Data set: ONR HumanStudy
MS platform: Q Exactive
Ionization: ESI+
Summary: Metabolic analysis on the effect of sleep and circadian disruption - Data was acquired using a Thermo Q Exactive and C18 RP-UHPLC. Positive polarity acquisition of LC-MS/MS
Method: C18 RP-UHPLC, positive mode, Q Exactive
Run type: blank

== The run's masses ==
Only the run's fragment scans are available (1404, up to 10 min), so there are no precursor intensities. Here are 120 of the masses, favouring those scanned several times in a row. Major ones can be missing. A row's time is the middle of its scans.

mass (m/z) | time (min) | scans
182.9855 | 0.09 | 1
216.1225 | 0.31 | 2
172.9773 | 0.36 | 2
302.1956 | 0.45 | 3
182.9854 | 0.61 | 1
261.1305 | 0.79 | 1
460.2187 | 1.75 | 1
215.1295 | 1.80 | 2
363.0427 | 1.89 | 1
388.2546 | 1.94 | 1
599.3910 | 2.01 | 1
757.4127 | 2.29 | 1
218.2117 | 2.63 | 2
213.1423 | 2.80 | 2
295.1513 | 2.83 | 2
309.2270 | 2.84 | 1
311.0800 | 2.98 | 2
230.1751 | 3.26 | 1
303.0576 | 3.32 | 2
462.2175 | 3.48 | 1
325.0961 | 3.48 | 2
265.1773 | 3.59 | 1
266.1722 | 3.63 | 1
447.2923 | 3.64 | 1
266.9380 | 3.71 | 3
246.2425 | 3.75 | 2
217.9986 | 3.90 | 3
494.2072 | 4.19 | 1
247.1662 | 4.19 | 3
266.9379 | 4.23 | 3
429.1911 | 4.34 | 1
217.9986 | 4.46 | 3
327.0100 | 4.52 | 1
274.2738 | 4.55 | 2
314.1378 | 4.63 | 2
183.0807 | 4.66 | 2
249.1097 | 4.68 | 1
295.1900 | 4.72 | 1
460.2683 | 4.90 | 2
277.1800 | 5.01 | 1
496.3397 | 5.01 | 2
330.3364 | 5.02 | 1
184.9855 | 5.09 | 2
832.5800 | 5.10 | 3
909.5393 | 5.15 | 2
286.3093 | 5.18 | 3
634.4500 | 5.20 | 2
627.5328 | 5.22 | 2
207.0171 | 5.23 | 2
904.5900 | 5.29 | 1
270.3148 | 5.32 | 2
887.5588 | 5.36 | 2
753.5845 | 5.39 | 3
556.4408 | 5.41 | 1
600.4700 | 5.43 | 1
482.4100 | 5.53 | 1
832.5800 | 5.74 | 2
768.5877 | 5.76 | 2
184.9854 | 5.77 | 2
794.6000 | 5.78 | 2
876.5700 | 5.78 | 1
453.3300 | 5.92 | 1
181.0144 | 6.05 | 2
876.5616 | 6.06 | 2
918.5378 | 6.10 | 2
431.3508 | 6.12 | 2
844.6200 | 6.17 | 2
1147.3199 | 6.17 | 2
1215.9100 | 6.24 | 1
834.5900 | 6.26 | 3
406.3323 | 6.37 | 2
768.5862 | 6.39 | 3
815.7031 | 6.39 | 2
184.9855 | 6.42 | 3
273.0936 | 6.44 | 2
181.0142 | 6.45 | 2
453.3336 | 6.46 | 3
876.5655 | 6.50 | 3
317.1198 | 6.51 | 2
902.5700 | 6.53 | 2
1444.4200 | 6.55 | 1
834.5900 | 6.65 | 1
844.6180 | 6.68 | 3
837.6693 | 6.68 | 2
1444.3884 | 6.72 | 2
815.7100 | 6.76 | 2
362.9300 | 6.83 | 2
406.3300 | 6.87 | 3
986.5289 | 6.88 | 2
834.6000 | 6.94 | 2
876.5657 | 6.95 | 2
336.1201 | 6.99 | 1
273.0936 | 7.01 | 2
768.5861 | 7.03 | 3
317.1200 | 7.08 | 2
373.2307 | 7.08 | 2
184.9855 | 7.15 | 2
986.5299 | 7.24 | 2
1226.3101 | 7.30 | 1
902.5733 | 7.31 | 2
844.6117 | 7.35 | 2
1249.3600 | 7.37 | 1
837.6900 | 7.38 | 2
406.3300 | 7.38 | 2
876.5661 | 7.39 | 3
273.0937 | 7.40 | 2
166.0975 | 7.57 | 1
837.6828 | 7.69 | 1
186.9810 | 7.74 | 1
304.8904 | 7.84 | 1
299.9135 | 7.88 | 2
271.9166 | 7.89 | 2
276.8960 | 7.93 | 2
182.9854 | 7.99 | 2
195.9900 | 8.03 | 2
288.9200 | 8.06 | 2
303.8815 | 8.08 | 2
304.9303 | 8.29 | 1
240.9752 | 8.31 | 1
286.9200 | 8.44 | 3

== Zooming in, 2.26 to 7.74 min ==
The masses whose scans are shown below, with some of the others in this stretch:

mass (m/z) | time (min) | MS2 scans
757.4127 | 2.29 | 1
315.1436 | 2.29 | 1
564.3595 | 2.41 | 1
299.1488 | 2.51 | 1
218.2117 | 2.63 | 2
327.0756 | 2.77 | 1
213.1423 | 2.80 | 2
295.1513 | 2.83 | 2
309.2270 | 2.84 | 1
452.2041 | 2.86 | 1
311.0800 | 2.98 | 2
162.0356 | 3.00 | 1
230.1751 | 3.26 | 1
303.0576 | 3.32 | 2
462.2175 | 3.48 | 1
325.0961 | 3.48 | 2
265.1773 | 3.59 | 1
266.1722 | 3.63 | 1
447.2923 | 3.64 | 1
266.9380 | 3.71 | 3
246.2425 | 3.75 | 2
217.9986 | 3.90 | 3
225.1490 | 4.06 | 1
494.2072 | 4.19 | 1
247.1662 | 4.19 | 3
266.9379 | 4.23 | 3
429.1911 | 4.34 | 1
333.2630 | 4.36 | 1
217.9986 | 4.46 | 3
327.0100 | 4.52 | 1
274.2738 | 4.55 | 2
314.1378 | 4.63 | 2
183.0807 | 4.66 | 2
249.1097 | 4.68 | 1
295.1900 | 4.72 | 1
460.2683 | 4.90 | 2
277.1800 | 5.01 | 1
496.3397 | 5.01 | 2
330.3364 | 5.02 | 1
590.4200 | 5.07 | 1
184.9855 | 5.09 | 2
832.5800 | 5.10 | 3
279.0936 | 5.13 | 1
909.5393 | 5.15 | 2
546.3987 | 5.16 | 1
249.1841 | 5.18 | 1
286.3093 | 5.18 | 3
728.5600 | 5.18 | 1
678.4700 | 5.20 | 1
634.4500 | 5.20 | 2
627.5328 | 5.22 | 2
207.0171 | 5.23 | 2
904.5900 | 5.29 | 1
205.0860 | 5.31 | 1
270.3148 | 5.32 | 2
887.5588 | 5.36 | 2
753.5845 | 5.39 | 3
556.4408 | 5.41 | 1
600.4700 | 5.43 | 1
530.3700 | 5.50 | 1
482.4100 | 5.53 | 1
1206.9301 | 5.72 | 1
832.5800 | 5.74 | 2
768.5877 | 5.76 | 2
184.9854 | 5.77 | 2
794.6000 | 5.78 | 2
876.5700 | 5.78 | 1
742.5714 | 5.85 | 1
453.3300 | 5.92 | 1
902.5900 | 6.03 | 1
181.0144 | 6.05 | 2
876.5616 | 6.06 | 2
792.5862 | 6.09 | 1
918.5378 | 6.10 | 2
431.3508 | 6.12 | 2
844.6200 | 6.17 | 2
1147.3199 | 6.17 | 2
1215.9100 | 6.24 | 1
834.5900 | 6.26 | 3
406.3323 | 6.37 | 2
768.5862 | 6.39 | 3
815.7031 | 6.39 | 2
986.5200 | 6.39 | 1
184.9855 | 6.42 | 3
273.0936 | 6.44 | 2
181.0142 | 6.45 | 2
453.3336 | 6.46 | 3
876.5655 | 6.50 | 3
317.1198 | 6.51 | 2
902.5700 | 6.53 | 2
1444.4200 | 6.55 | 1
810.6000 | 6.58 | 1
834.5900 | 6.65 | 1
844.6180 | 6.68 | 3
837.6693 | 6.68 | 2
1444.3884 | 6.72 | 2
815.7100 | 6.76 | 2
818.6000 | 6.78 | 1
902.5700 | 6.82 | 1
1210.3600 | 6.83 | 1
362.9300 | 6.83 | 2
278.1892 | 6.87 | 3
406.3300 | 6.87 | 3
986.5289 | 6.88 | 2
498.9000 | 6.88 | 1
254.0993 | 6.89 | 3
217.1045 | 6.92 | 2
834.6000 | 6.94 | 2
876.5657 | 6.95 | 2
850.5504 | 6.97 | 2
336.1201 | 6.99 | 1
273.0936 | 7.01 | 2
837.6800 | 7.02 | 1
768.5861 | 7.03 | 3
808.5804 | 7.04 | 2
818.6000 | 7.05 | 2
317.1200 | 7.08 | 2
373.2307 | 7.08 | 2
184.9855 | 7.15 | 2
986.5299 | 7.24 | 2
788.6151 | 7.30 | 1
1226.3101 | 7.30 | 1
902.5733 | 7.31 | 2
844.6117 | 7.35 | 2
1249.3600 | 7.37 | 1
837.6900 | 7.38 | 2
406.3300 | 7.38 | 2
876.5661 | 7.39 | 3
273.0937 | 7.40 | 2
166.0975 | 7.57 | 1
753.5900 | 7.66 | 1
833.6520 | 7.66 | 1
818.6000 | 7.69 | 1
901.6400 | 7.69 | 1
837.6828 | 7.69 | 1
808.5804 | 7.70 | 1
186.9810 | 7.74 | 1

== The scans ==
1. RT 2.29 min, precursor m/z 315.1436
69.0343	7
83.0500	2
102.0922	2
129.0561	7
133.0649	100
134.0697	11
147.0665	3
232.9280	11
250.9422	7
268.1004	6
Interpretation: C15H23O7+; most likely C15H22O7 as [M+H]+. No structure assigned. Confidence 0.96. Class: Benzene and substituted derivatives.
Chance of each structure for C15H22O7 [M+H]+:
- [(2S,3R,4R,5R)-2,3,4,5,6-pentahydroxyhexyl] 4-ethylbenzoate, CCc1ccc(C(=O)OCC(O)C(O)C(O)C(O)CO)cc1 (35%)
- not listed (65%)
Peak formulas, by exact mass:
- m/z 69.0343 C4H5O+
- m/z 133.0649 C9H9O+

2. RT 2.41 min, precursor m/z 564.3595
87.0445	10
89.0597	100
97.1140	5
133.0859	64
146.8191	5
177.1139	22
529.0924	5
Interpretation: Ion formula C24H54NO13+; adduct and structure open. Confidence 1.00.
Peak formulas, by exact mass:
- m/z 87.0445 C4H7O2+
- m/z 89.0597 C4H9O2+
- m/z 133.0859 C6H13O3+

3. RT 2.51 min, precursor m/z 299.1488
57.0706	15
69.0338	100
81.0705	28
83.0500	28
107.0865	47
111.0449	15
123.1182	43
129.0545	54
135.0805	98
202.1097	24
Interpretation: C15H23O6+; most likely C15H22O6 as [M+H]+. No structure assigned. Confidence 0.93.
Chance of each structure for C15H22O6 [M+H]+:
- Cc1ccc(C2OCC(O)C(C(O)C(O)CO)O2)cc1C (14%)
- Cc1ccc(C2OC(CO)C(O)C(C(O)CO)O2)cc1C (11%)
- Cc1ccc(C2OCC(O)C(C(O)C(O)CO)O2)c(C)c1 (5%)
- not listed (70%)
Peak formulas, by exact mass:
- m/z 57.0706 C4H9+
- m/z 69.0338 C4H5O+
- m/z 81.0705 C6H9+
- m/z 83.0500 C5H7O+
- m/z 107.0865 C8H11+
- m/z 111.0449 C6H7O2+
- m/z 129.0545 C6H9O3+
- m/z 135.0805 C9H11O+

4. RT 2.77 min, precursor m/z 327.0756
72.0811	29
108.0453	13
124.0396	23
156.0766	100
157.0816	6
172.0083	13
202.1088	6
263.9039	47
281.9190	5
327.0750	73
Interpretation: C12H15N4O5S+; most likely C12H14N4O5S as [M+H]+. No structure assigned. Confidence 0.99.
Chance of each structure for C12H14N4O5S [M+H]+:
- COc1cc(NS(=O)(=O)c2ccc(N)c(O)c2)nc(OC)n1 (in silico) (9%)
- COc1cc(OC)nc(NS(=O)(=O)c2ccc(N)c(O)c2)n1 (in silico) (3%)
- not listed (88%)
Peak formulas, by exact mass:
- m/z 72.0811 C4H10N+
- m/z 108.0453 C6H6NO+
- m/z 124.0396 C6H6NO2+
- m/z 156.0766 C6H10N3O2+
- m/z 327.0750 precursor

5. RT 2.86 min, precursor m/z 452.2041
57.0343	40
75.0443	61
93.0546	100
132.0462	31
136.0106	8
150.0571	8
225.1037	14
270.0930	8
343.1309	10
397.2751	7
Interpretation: C21H30N3O8+; most likely C21H26N2O8 as [M+NH4]+. No structure assigned. Confidence 0.93.
Chance of each structure for C21H26N2O8 [M+NH4]+:
- O=C(Nc1ccc(Cc2ccc(NC(=O)OCC(O)CO)cc2)cc1)OCC(O)CO (in silico) (21%)
- O=C(Nc1ccc(Cc2ccc(NC(=O)OC(CO)CO)cc2)cc1)OC(CO)CO (6%)
- not listed (73%)
Peak formulas, by exact mass:
- m/z 57.0343 C3H5O+
- m/z 75.0443 C3H7O2+
- m/z 93.0546 C3H9O3+
- m/z 225.1037 C14H13N2O+
- m/z 270.0930 C7H16N3O8+
- m/z 343.1309 C18H19N2O5+

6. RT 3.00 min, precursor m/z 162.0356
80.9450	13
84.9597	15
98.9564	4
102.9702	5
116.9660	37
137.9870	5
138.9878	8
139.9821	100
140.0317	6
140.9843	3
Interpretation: Likely inorganic or metal-containing ion. Confidence 0.80.

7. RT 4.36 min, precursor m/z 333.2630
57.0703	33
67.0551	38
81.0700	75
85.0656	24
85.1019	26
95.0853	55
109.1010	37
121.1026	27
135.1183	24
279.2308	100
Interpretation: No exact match. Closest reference: FA 18:1;O2 ([M+H]+ 315.2530), shifted by +18.0106 (+H2O). That gives C18H37O5+. The scaffold is a hypothesis.
Peak formulas, by exact mass:
- m/z 57.0703 C4H9+
- m/z 67.0551 C5H7+
- m/z 81.0700 C6H9+
- m/z 85.0656 C5H9O+
- m/z 85.1019 C6H13+
- m/z 95.0853 C7H11+
- m/z 109.1010 C8H13+
- m/z 279.2308 C18H31O2+

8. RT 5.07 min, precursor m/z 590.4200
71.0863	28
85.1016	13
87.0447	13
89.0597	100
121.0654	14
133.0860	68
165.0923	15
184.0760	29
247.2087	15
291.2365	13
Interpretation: Ion formula C31H60NO9+; adduct and structure open. Confidence 1.00. Class: Phenol ethers.
Peak formulas, by exact mass:
- m/z 71.0863 C5H11+
- m/z 85.1016 C6H13+
- m/z 87.0447 C4H7O2+
- m/z 121.0654 C8H9O+
- m/z 165.0923 C10H13O2+
- m/z 184.0760 C12H10NO+

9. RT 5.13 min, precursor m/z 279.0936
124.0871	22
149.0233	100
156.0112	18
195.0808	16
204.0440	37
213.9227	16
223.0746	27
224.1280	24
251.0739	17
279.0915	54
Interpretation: No annotation.

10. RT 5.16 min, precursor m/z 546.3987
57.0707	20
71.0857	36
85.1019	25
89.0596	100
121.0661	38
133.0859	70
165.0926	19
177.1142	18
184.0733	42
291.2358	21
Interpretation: Small ions: 89.0596 C4H9O2+, 85.1019 C6H13+, 71.0857 C5H11+, 57.0707 C4H9+. Often a marker: 89.0596 (polyethylene glycol unit); isomers are possible.

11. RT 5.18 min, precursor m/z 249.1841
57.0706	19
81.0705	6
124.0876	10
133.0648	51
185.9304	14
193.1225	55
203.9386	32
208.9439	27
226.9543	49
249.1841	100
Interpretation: C16H25O2+; most likely C16H24O2 as [M+H]+. No structure assigned. Confidence 0.93.
Chance of each structure for C16H24O2 [M+H]+:
- 3',5'-Bis(tert-butyl)-4'-hydroxyacetophenone, CC(=O)c1cc(C(C)(C)C)c(O)c(C(C)(C)C)c1 (17%)
- 1-(3,5-dibutyl-4-hydroxyphenyl)ethanone, CCCCc1cc(C(C)=O)cc(CCCC)c1O (5%)
- not listed (78%)
Peak formulas, by exact mass:
- m/z 57.0706 C4H9+
- m/z 81.0705 C6H9+
- m/z 133.0648 C9H9O+
- m/z 193.1225 C12H17O2+
- m/z 249.1841 precursor

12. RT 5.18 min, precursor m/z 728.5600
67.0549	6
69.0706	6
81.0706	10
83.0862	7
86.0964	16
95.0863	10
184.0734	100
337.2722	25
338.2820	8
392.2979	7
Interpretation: Best ion formula, uncertain: C41H79NO7P+. Confidence 0.84.
Peak formulas, by exact mass:
- m/z 67.0549 C5H7+
- m/z 69.0706 C5H9+
- m/z 81.0706 C6H9+
- m/z 83.0862 C6H11+
- m/z 86.0964 C5H12N+
- m/z 95.0863 C7H11+
- m/z 184.0734 C5H15NO4P+
- m/z 337.2722 C21H37O3+

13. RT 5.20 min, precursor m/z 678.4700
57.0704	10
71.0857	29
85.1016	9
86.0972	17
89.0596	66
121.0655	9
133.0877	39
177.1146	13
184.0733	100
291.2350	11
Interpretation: C35H69NO9P+; most likely C35H68NO9P as [M+H]+. No structure assigned. Confidence 0.73. Class: Glycerophospholipids. This scan alone may not settle the call.
Peak formulas, by exact mass:
- m/z 57.0704 C4H9+
- m/z 71.0857 C5H11+
- m/z 85.1016 C6H13+
- m/z 86.0972 C5H12N+
- m/z 121.0655 C8H9O+
- m/z 184.0733 C5H15NO4P+

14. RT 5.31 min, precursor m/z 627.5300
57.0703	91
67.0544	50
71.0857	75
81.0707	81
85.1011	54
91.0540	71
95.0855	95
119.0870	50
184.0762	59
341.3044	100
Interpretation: Small ions: 95.0855 C7H11+, 91.0540 C7H7+, 85.1011 C6H13+, 81.0707 C6H9+, 71.0857 C5H11+, 67.0544 C5H7+, 57.0703 C4H9+. Often a marker: 91.0540 (benzyl or tropylium); isomers are possible.

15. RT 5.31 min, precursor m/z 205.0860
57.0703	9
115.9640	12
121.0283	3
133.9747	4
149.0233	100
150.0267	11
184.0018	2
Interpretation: Ion formula C12H13O3+; adduct and structure open. Confidence 0.99.
Chance of each structure for C12H14O4 [M+H-H2O]+:
- Monobutyl phthalate, CCCCOC(=O)c1ccccc1C(=O)O (41%)
- not listed (59%)
Peak formulas, by exact mass:
- m/z 57.0703 C4H9+
- m/z 149.0233 C8H5O3+

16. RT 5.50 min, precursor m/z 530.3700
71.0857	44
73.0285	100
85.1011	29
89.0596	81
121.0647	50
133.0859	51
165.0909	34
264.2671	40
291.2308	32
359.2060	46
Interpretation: Ion formula C28H52NO8+; adduct and structure open. Confidence 0.91.
Peak formulas, by exact mass:
- m/z 71.0857 C5H11+
- m/z 73.0285 C3H5O2+
- m/z 85.1011 C6H13+
- m/z 121.0647 C8H9O+
- m/z 165.0909 C10H13O2+
- m/z 264.2671 C18H34N+
- m/z 291.2308 C19H31O2+
- m/z 359.2060 C18H31O7+

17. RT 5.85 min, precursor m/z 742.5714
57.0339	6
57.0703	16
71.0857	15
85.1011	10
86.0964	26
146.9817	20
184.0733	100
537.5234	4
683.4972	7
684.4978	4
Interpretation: C42H81NO7P+; most likely C42H80NO7P as [M+H]+. No structure assigned. Confidence 0.95. Class: Glycerophospholipids.
Peak formulas, by exact mass:
- m/z 57.0339 C3H5O+
- m/z 57.0703 C4H9+
- m/z 71.0857 C5H11+
- m/z 85.1011 C6H13+
- m/z 86.0964 C5H12N+
- m/z 184.0733 C5H15NO4P+
- m/z 683.4972 C39H72O7P+

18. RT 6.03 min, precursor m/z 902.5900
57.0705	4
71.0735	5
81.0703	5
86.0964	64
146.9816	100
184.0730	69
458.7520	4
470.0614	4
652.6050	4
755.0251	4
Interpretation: Ion formula C49H86NNaO10P+; adduct and structure open. Another ion of the same compound would help confirm this. Confidence 0.94.
Peak formulas, by exact mass:
- m/z 57.0705 C4H9+
- m/z 81.0703 C6H9+
- m/z 86.0964 C5H12N+
- m/z 146.9816 C2H5NaO4P+

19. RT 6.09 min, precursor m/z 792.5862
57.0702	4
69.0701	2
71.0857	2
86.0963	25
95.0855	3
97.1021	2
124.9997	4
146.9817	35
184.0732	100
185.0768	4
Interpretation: Lipid PC O-38:6 (C46H82NO7P, [M+H]+); chains and positions are not fixed. Confidence 0.91.
Peak formulas, by exact mass:
- m/z 57.0702 C4H9+
- m/z 86.0963 C5H12N+
- m/z 184.0732 C5H15NO4P+

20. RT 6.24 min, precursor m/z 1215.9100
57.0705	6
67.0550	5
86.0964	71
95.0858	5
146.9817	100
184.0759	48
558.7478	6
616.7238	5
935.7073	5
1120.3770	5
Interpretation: Small ions: 86.0964 C5H12N+, 57.0705 C4H9+.

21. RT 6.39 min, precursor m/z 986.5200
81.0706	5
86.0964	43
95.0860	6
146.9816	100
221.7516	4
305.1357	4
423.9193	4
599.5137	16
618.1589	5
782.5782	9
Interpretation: Small ions: 95.0860 C7H11+, 86.0964 C5H12N+, 81.0706 C6H9+. Often a marker: 86.0964 (leucine or isoleucine immonium); isomers are possible.

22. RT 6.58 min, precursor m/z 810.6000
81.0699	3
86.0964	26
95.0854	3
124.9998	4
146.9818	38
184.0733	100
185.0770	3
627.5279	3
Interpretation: Ion formula C44H86NNaO8P+; adduct and structure open. Confidence 0.95. Class: Glycerophospholipids.
Peak formulas, by exact mass:
- m/z 86.0964 C5H12N+
- m/z 146.9818 C2H5NaO4P+

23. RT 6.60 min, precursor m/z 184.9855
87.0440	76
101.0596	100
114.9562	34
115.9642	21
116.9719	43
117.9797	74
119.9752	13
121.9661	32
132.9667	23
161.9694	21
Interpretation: Likely inorganic or metal-containing ion. Confidence 0.80.

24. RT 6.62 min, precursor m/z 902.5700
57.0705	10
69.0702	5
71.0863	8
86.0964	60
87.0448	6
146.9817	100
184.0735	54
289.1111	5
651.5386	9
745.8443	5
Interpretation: Small ions: 87.0448 C4H7O2+, 86.0964 C5H12N+, 71.0863 C5H11+, 69.0702 C5H9+, 57.0705 C4H9+.

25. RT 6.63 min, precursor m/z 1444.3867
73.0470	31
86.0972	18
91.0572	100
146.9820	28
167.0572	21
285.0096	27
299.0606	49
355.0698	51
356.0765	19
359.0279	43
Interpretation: Likely siloxane background ion. Confidence 0.95.

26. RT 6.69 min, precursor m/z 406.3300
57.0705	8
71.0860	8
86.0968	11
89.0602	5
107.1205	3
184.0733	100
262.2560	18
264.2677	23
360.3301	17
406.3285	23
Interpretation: Small ions: 86.0968 C5H12N+, 71.0860 C5H11+, 57.0705 C4H9+.

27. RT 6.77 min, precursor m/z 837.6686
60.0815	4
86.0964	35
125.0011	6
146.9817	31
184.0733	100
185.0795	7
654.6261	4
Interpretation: Best ion formula, uncertain: C47H93N2NaO6P+. The selected precursor is its M+2 isotope peak. Confidence 0.52.

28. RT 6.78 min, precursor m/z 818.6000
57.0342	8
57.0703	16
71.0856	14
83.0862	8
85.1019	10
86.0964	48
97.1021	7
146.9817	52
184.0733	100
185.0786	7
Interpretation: Best ion formula, uncertain: C48H85NO7P+. This scan alone may not settle the call. Confidence 0.77.
Peak formulas, by exact mass:
- m/z 57.0342 C3H5O+
- m/z 57.0703 C4H9+
- m/z 71.0856 C5H11+
- m/z 83.0862 C6H11+
- m/z 85.1019 C6H13+
- m/z 86.0964 C5H12N+
- m/z 97.1021 C7H13+
- m/z 184.0733 C5H15NO4P+

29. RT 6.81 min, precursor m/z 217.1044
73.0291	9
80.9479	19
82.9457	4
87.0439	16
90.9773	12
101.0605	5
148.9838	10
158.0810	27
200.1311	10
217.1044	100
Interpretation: No confident match or formula.

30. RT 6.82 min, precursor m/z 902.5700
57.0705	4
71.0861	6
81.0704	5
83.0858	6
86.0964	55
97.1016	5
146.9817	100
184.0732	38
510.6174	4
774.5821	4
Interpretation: Small ions: 86.0964 C5H12N+, 83.0858 C6H11+, 71.0861 C5H11+.

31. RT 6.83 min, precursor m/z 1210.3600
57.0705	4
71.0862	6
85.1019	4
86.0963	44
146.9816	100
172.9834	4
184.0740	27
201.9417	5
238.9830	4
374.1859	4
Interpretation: Small ions: 86.0963 C5H12N+, 71.0862 C5H11+.

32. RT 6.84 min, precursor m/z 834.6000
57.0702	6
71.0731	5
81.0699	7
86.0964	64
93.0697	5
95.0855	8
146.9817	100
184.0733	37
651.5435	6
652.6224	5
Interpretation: Best ion formula, uncertain: C46H86NNaO8P+. Confidence 0.63. Class: Glycerophospholipids.
Peak formulas, by exact mass:
- m/z 57.0702 C4H9+
- m/z 81.0699 C6H9+
- m/z 86.0964 C5H12N+
- m/z 93.0697 C7H9+
- m/z 95.0855 C7H11+
- m/z 146.9817 C2H5NaO4P+
- m/z 652.6224 C41H82NO4+

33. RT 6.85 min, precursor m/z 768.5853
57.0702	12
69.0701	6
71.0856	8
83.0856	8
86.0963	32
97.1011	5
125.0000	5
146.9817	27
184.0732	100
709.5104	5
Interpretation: Best ion formula, uncertain: C44H83NO7P+. Confidence 0.85. Class: Glycerophospholipids.
Peak formulas, by exact mass:
- m/z 57.0702 C4H9+
- m/z 69.0701 C5H9+
- m/z 71.0856 C5H11+
- m/z 83.0856 C6H11+
- m/z 86.0963 C5H12N+
- m/z 97.1011 C7H13+
- m/z 125.0000 C2H6O4P+
- m/z 184.0732 C5H15NO4P+

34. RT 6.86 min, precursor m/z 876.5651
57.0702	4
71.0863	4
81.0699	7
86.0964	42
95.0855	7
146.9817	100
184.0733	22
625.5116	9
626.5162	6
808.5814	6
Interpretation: Small ions: 95.0855 C7H11+, 86.0964 C5H12N+, 81.0699 C6H9+.

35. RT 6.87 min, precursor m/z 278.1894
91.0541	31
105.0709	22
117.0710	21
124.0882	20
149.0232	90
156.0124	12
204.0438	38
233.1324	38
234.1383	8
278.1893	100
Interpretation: Ion formula C20H24N+; adduct and structure open.

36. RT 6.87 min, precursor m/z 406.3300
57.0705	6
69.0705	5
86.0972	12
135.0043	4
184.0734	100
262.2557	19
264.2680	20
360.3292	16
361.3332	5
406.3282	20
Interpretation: Small ions: 86.0972 C5H12N+, 57.0705 C4H9+.

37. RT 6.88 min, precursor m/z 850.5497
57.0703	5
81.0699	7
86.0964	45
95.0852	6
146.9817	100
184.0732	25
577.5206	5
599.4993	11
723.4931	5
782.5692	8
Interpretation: Small ions: 95.0852 C7H11+, 86.0964 C5H12N+, 81.0699 C6H9+, 57.0703 C4H9+.

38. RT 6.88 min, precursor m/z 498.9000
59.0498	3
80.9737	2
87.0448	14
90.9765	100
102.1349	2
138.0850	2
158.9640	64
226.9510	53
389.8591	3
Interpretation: Likely salt cluster ion. Confidence 0.96.

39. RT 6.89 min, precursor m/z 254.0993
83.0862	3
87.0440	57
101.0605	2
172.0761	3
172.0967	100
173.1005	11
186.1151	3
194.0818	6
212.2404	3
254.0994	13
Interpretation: Tentatively 2-[acetyl(2-acetyloxyethyl)amino]ethyl acetate, CC(=O)OCCN(CCOC(C)=O)C(C)=O (C10H17NO5, [M+Na]+). Confidence 0.65. Class: Carboxylic acids and derivatives.
Chance of each structure for C10H17NO5 [M+Na]+:
- 2-[acetyl(2-acetyloxyethyl)amino]ethyl acetate, CC(=O)OCCN(CCOC(C)=O)C(C)=O (65%)
- not listed (35%)
Peak formulas, by exact mass:
- m/z 87.0440 C4H7O2+
- m/z 172.0967 C8H14NO3+
- m/z 194.0818 C10H12NO3+
- m/z 254.0994 precursor

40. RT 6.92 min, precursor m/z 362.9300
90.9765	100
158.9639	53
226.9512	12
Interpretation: Likely salt cluster ion. Confidence 0.97.

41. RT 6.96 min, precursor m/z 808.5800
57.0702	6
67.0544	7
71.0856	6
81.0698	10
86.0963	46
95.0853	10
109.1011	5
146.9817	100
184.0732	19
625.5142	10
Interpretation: C44H84NNaO8P+; most likely C44H84NO8P as [M+Na]+. No structure assigned. Confidence 0.83. Class: Glycerophospholipids.
Peak formulas, by exact mass:
- m/z 57.0702 C4H9+
- m/z 67.0544 C5H7+
- m/z 71.0856 C5H11+
- m/z 81.0698 C6H9+
- m/z 86.0963 C5H12N+
- m/z 95.0853 C7H11+
- m/z 109.1011 C8H13+
- m/z 146.9817 C2H5NaO4P+

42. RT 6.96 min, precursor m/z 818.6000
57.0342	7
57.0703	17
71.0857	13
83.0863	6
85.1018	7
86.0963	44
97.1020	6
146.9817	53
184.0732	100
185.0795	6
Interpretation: Best ion formula, uncertain: C48H85NO7P+. This scan alone may not settle the call. Confidence 0.80.
Peak formulas, by exact mass:
- m/z 57.0342 C3H5O+
- m/z 57.0703 C4H9+
- m/z 71.0857 C5H11+
- m/z 83.0863 C6H11+
- m/z 85.1018 C6H13+
- m/z 86.0963 C5H12N+
- m/z 97.1020 C7H13+
- m/z 184.0732 C5H15NO4P+

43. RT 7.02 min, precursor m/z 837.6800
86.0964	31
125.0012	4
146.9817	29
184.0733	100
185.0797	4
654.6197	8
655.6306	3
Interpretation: Best ion formula, uncertain: C47H93N2NaO6P+. The selected precursor is its M+2 isotope peak. Confidence 0.59.

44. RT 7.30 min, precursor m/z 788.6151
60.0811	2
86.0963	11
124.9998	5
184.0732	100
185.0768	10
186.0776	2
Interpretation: [M+H]+ of PC 36:1, C44H86NO8P (rule-based lipid annotation).
Peak formulas, by exact mass:
- m/z 86.0963 C5H12N+
- m/z 124.9998 C2H6O4P+
- m/z 184.0732 C5H15NO4P+

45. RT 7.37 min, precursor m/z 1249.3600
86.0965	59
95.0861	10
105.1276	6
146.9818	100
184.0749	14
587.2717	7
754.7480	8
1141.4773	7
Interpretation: Small ions: 95.0861 C7H11+, 86.0965 C5H12N+.

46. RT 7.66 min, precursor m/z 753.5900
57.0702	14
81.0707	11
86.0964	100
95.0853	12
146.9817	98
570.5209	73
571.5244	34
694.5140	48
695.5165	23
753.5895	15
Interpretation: Ion formula C41H83N2NaO6P+; adduct and structure open. Confidence 0.99.
Peak formulas, by exact mass:
- m/z 57.0702 C4H9+
- m/z 81.0707 C6H9+
- m/z 86.0964 C5H12N+
- m/z 95.0853 C7H11+
- m/z 146.9817 C2H5NaO4P+
- m/z 694.5140 C38H74NNaO6P+
- m/z 753.5895 precursor

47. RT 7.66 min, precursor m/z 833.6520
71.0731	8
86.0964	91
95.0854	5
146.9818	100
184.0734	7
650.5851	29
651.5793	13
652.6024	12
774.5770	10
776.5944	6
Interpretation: C47H91N2NaO6P+; most likely C47H91N2O6P as [M+Na]+. No structure assigned. Confidence 0.92. Class: Sphingolipids. This scan alone may not settle the call.
Peak formulas, by exact mass:
- m/z 86.0964 C5H12N+
- m/z 95.0854 C7H11+
- m/z 146.9818 C2H5NaO4P+
- m/z 774.5770 C44H82NNaO6P+
- m/z 776.5944 C44H84NNaO6P+

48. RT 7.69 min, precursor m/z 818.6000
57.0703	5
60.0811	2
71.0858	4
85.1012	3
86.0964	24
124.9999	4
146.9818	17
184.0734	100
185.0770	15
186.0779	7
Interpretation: C48H85NO7P+; most likely C48H84NO7P as [M+H]+. No structure assigned. Confidence 0.88. Class: Glycerophospholipids.
Peak formulas, by exact mass:
- m/z 57.0703 C4H9+
- m/z 71.0858 C5H11+
- m/z 86.0964 C5H12N+
- m/z 124.9999 C2H6O4P+
- m/z 184.0734 C5H15NO4P+

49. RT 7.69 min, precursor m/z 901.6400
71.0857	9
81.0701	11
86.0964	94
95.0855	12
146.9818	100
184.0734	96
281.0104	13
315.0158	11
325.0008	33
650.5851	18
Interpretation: Best ion formula, uncertain: C52H90N2O8P+. Confidence 0.74.
Peak formulas, by exact mass:
- m/z 71.0857 C5H11+
- m/z 81.0701 C6H9+
- m/z 86.0964 C5H12N+
- m/z 95.0855 C7H11+
- m/z 184.0734 C5H15NO4P+

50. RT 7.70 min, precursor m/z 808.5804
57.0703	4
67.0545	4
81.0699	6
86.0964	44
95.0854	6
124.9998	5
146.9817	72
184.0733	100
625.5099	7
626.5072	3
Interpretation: Best ion formula, uncertain: C44H84NNaO8P+. Confidence 0.52.
Peak formulas, by exact mass:
- m/z 67.0545 C5H7+
- m/z 81.0699 C6H9+
- m/z 86.0964 C5H12N+
- m/z 95.0854 C7H11+
- m/z 146.9817 C2H5NaO4P+

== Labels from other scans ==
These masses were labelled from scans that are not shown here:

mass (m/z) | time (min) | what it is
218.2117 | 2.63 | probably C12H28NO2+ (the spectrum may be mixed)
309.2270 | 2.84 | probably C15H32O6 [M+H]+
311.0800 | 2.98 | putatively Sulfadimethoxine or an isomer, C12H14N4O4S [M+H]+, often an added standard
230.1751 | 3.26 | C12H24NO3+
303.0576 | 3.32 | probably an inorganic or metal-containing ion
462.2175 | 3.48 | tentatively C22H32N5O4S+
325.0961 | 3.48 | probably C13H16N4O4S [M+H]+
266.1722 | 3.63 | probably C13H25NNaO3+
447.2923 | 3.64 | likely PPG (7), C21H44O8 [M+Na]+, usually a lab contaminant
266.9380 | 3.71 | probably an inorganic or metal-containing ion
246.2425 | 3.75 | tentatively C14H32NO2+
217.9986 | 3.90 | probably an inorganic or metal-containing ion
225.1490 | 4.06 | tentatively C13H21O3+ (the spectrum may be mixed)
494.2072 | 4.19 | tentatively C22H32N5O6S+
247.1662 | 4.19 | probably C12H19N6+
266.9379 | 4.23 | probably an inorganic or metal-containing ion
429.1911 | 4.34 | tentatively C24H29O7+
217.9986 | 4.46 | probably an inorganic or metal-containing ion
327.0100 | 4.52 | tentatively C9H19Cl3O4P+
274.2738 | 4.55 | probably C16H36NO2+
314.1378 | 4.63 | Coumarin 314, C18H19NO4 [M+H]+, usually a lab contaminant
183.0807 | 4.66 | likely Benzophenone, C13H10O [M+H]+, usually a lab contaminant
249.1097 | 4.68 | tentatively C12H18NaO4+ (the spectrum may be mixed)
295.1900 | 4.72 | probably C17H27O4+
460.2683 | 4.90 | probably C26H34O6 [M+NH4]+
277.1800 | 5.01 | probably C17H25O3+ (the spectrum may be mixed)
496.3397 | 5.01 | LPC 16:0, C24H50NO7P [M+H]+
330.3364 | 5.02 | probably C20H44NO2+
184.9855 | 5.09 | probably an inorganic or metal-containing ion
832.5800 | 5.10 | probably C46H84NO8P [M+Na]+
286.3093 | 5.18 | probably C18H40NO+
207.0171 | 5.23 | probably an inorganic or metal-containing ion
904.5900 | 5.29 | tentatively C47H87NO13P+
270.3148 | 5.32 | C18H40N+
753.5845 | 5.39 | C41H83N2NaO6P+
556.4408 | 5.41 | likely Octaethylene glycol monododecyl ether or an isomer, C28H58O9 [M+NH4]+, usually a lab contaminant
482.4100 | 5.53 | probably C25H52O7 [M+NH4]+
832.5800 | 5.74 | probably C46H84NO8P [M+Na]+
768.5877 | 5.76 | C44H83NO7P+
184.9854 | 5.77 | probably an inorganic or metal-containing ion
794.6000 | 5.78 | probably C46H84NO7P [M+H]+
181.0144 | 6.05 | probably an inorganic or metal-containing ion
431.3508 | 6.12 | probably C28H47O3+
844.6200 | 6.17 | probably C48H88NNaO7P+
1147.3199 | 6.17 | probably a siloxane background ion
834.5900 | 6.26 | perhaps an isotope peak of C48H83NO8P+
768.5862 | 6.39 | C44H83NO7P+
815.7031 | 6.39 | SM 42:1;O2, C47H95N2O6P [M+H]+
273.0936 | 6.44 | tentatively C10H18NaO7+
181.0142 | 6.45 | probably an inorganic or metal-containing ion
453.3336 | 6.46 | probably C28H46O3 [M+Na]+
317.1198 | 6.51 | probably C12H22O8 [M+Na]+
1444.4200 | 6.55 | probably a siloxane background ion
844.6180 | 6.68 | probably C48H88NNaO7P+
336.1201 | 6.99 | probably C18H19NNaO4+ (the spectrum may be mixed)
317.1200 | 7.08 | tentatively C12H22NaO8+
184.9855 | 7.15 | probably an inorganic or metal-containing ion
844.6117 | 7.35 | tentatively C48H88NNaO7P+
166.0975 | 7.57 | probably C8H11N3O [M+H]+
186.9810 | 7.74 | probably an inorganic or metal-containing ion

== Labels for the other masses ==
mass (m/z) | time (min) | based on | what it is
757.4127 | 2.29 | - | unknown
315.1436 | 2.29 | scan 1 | probably C15H22O7 [M+H]+
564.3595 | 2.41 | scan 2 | C24H54NO13+
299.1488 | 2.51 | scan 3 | probably C15H22O6 [M+H]+
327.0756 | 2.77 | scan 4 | probably C12H14N4O5S [M+H]+
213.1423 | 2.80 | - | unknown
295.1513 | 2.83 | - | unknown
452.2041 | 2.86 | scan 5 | probably C21H26N2O8 [M+NH4]+
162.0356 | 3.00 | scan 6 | probably an inorganic or metal-containing ion
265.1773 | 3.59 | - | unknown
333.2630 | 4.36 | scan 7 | C18H37O5+
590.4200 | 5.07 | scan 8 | C31H60NO9+
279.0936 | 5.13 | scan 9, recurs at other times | unknown (perhaps background, or a peak's tail)
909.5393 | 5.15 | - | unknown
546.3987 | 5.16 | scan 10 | unknown
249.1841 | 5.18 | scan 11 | probably C16H24O2 [M+H]+
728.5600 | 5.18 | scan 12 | tentatively C41H79NO7P+
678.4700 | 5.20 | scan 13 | probably C35H68NO9P [M+H]+
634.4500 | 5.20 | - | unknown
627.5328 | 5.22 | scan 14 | unknown
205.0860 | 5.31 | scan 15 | C12H13O3+
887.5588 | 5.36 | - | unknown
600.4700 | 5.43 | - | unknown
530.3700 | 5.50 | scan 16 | C28H52NO8+
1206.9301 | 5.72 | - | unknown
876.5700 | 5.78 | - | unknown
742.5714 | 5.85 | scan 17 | probably C42H80NO7P [M+H]+
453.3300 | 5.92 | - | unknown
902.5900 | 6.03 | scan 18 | probably C49H86NNaO10P+
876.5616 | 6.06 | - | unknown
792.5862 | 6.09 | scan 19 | PC O-38:6, C46H82NO7P [M+H]+
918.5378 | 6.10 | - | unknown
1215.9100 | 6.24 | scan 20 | unknown
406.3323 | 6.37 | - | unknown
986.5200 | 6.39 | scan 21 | unknown
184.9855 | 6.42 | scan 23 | probably an inorganic or metal-containing ion
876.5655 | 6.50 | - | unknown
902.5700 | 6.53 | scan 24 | unknown
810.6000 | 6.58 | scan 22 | C44H86NNaO8P+
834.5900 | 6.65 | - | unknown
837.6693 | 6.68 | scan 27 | perhaps an isotope peak of C47H93N2NaO6P+
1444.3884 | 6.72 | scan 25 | probably a siloxane background ion
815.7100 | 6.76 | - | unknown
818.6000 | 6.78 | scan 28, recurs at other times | tentatively C48H85NO7P+ (perhaps background, or a peak's tail)
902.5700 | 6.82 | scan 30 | unknown
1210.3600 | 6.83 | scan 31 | unknown
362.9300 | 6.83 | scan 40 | probably a salt cluster ion
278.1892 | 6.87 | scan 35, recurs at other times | probably C20H24N+ (perhaps background, or a peak's tail)
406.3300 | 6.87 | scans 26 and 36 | unknown
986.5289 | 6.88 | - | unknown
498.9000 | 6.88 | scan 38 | probably a salt cluster ion
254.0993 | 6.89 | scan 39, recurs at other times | tentatively 2-[acetyl(2-acetyloxyethyl)amino]ethyl acetate, C10H17NO5 [M+Na]+, usually a lab contaminant (perhaps background, or a peak's tail)
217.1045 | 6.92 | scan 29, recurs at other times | unknown (perhaps background, or a peak's tail)
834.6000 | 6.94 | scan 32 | tentatively C46H86NNaO8P+
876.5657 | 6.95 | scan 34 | unknown
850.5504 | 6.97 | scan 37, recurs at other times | unknown (perhaps background, or a peak's tail)
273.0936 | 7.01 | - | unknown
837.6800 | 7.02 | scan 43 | perhaps an isotope peak of C47H93N2NaO6P+
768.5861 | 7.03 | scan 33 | tentatively C44H83NO7P+
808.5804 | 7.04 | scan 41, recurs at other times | probably C44H84NO8P [M+Na]+ (perhaps background, or a peak's tail)
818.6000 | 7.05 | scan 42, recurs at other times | tentatively C48H85NO7P+ (perhaps background, or a peak's tail)
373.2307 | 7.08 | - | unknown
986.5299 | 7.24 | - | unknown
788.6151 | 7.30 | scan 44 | PC 36:1, C44H86NO8P [M+H]+
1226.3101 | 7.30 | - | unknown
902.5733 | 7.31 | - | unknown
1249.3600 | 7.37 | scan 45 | unknown
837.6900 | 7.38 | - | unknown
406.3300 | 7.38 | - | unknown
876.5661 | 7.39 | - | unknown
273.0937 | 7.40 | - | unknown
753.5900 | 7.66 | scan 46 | C41H83N2NaO6P+
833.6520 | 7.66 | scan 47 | probably C47H91N2O6P [M+Na]+
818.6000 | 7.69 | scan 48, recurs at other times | probably C48H84NO7P [M+H]+ (perhaps background, or a peak's tail)
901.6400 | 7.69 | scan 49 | tentatively C52H90N2O8P+
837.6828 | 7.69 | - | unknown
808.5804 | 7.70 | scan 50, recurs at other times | tentatively C44H84NNaO8P+ (perhaps background, or a peak's tail)